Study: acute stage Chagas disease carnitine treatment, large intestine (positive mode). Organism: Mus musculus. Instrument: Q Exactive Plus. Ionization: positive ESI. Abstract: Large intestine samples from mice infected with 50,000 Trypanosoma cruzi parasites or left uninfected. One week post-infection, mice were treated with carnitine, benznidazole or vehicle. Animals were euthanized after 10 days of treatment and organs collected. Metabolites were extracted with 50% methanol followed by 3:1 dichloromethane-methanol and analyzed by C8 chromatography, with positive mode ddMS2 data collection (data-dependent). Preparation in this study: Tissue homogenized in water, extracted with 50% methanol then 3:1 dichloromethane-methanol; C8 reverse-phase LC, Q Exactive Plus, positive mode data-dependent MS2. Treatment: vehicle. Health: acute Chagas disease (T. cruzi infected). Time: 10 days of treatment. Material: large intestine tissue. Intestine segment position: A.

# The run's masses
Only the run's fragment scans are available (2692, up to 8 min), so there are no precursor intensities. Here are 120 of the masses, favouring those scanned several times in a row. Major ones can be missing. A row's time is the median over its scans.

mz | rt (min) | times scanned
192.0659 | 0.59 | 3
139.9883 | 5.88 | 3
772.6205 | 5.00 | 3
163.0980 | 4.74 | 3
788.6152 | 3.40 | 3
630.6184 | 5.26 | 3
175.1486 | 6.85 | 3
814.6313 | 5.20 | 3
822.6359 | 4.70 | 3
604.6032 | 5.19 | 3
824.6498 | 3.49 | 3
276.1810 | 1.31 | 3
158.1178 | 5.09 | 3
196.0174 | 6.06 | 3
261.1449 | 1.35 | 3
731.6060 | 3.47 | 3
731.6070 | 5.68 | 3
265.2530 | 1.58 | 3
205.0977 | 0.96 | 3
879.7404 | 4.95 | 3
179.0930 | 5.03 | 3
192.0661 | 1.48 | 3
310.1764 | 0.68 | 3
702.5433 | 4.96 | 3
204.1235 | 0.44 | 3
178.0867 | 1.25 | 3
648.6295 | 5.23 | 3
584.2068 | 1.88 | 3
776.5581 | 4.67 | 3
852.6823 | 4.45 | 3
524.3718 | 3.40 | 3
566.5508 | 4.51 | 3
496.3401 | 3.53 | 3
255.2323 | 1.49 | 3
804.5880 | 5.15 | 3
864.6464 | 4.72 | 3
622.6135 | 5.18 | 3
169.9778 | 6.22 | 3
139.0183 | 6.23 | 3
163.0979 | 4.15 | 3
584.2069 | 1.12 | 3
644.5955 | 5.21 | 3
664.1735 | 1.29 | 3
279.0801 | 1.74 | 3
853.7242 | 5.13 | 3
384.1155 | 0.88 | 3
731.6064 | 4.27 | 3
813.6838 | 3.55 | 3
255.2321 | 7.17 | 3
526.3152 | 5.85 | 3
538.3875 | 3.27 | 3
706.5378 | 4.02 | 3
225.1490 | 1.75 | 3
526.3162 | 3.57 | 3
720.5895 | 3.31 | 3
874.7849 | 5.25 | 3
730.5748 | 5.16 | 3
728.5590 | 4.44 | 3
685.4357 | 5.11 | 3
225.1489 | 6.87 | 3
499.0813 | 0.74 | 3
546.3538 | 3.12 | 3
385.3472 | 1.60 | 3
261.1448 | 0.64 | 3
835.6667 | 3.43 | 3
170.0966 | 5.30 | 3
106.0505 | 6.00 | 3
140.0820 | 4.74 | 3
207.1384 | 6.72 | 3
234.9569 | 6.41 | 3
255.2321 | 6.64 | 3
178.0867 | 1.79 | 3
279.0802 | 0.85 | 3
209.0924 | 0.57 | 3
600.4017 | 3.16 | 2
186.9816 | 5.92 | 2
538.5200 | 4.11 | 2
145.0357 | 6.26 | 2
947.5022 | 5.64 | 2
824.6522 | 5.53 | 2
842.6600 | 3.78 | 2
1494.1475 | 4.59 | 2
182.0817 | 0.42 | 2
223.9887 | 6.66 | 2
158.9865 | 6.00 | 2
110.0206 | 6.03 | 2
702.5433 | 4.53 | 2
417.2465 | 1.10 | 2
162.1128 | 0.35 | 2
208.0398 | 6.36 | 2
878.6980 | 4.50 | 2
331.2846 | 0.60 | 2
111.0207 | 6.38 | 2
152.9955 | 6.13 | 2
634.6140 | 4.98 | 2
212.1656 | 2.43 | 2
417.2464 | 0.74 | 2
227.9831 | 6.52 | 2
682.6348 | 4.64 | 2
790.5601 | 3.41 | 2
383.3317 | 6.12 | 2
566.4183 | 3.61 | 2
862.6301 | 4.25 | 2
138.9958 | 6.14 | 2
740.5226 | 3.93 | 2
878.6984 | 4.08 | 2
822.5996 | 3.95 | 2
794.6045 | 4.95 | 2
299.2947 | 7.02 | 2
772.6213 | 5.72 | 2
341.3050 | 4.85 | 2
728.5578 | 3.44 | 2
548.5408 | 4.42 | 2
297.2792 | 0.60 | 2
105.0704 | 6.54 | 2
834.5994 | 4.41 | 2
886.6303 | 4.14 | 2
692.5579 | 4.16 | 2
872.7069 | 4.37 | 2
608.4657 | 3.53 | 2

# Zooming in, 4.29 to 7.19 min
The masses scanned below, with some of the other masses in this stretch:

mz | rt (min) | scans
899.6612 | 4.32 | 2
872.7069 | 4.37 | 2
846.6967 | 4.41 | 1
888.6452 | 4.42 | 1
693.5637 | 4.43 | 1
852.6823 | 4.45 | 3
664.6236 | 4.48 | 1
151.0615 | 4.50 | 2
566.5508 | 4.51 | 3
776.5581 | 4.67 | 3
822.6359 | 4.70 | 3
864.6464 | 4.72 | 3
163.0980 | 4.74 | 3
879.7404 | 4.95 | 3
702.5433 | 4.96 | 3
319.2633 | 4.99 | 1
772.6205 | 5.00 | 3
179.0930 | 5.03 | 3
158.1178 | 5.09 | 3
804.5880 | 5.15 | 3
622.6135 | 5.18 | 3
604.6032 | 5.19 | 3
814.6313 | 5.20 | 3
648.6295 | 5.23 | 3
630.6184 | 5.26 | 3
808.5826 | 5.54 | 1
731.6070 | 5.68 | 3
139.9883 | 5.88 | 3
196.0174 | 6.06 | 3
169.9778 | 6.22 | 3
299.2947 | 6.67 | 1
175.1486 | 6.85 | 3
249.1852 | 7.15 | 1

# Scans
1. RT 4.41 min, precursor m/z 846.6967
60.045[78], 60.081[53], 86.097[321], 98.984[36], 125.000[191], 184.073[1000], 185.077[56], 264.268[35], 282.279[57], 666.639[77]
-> phosphatidylcholine; PC 40:0; C48H96NO8P; [M+H]+.
Assigned peaks: 60.045 C2H6NO+; 60.081 C3H10N+; 86.097 C5H12N+; 125.000 C2H6O4P+; 184.073 C5H15NO4P+; 282.279 C18H36NO+; 666.639 C42H84NO4+

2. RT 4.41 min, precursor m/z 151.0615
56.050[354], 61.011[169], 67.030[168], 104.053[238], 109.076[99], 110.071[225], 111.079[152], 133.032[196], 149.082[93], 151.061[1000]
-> Ion formula probably C6H7N4O+.

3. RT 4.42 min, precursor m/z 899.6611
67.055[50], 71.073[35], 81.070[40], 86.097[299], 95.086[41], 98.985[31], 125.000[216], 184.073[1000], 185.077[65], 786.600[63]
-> Fragments with one fitting formula: 86.097 C5H12N+, 67.055 C5H7+.

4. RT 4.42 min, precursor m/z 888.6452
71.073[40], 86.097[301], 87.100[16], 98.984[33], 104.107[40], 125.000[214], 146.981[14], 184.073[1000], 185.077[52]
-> Lipid: PC 44:7 (C52H90NO8P, [M+H]+).
Assigned peaks: 86.097 C5H12N+; 104.107 C5H14NO+; 125.000 C2H6O4P+; 184.073 C5H15NO4P+

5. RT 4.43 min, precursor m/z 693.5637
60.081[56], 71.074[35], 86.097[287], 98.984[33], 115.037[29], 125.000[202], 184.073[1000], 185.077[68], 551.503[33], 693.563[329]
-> Fragments with one fitting formula: 86.097 C5H12N+, 60.081 C3H10N+.

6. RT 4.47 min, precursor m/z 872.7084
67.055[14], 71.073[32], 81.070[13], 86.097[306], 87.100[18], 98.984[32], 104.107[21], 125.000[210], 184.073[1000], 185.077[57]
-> Level 3: PC 42:1 | C50H98NO8P | [M+H]+.
Assigned peaks: 86.097 C5H12N+; 125.000 C2H6O4P+; 184.073 C5H15NO4P+

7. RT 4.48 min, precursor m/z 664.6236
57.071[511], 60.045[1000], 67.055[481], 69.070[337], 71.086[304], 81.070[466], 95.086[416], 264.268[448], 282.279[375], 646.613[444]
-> Ion formula C42H82NO4+; adduct and structure open. Confidence 1.00. Class: Sphingolipids.
Assigned peaks: 57.071 C4H9+; 60.045 C2H6NO+; 67.055 C5H7+; 69.070 C5H9+; 71.086 C5H11+; 81.070 C6H9+; 95.086 C7H11+; 264.268 C18H34N+; 282.279 C18H36NO+; 646.613 C42H80NO3+

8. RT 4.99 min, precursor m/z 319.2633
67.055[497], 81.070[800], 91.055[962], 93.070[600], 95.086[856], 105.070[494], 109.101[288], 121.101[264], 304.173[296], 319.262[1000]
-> Ion formula C21H35O2+; adduct and structure open. Confidence 1.00.
Assigned peaks: 67.055 C5H7+; 81.070 C6H9+; 91.055 C7H7+; 93.070 C7H9+; 95.086 C7H11+; 105.070 C8H9+; 109.101 C8H13+; 121.101 C9H13+; 319.262 C21H35O2+ precursor

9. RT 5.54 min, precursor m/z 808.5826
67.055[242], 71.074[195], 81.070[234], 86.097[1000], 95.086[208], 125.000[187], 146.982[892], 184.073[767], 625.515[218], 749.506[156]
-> Ion formula probably C44H84NNaO8P+. Confidence 0.52.
Assigned peaks: 67.055 C5H7+; 81.070 C6H9+; 86.097 C5H12N+; 95.086 C7H11+; 146.982 C2H5NaO4P+

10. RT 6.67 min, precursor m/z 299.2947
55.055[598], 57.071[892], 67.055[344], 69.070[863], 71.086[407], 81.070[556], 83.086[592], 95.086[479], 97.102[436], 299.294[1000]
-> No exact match. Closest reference: 3-hydroxystearic acid, CCCCCCCCCCCCCCCC(O)CC(=O)O ([M+H-H2O]+ 283.2632), shifted by +16.0313 (+CH4). Ion formula C19H39O2+. Treat the relationship as a lead only.
Assigned peaks: 55.055 C4H7+; 57.071 C4H9+; 67.055 C5H7+; 69.070 C5H9+; 71.086 C5H11+; 81.070 C6H9+; 83.086 C6H11+; 95.086 C7H11+; 97.102 C7H13+; 299.294 C19H39O2+ precursor

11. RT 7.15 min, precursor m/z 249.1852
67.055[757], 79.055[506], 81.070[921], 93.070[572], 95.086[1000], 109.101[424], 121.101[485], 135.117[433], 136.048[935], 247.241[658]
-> Ion formula C16H25O2+; adduct and structure open. Confidence 1.00.
Assigned peaks: 67.055 C5H7+; 79.055 C6H7+; 81.070 C6H9+; 93.070 C7H9+; 95.086 C7H11+; 109.101 C8H13+; 121.101 C9H13+; 135.117 C10H15+

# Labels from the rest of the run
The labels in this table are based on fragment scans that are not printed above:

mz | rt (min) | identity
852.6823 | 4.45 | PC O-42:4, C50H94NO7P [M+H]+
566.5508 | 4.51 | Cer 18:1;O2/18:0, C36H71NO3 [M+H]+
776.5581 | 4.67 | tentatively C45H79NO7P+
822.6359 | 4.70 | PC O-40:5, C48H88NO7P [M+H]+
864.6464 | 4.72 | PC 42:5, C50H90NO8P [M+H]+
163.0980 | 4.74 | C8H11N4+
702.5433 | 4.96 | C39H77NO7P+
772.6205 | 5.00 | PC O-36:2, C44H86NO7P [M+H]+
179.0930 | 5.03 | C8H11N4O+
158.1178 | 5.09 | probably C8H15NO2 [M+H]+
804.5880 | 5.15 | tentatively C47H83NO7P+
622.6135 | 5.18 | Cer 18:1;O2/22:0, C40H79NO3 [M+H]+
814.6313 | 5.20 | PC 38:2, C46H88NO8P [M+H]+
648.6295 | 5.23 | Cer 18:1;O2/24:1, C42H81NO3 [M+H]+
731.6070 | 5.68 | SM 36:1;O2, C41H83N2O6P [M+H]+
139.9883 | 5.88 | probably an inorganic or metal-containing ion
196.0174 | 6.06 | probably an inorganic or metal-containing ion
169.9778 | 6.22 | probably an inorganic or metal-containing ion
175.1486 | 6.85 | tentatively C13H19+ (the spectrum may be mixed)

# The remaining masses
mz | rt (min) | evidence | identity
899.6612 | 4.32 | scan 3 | not assigned
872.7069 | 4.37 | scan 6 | PC 42:1, C50H98NO8P [M+H]+
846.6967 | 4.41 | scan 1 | PC 40:0, C48H96NO8P [M+H]+
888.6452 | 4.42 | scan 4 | PC 44:7, C52H90NO8P [M+H]+
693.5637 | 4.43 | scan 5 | not assigned
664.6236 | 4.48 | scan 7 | C42H82NO4+
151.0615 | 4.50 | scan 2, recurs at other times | tentatively C6H7N4O+ (perhaps background, or a peak's tail)
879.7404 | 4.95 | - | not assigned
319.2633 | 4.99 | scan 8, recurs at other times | C21H35O2+ (perhaps background, or a peak's tail)
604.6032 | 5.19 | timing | probably [M+H-H2O]+ of the molecule that gives 622.6135 (Cer 18:1;O2/22:0)
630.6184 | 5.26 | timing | probably [M+H-H2O]+ of the molecule that gives 648.6295 (Cer 18:1;O2/24:1)
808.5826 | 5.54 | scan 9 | tentatively C44H84NNaO8P+
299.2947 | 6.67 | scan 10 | C19H39O2+
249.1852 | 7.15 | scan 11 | C16H25O2+

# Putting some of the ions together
- At 5.18 min, 2 masses probably come from one molecule, Cer 18:1;O2/22:0 (C40H79NO3): 622.6135 [M+H]+ and 604.6032 [M+H-H2O]+.
- At 5.23 min, 2 masses probably come from one molecule, Cer 18:1;O2/24:1 (C42H81NO3): 648.6295 [M+H]+ and 630.6184 [M+H-H2O]+.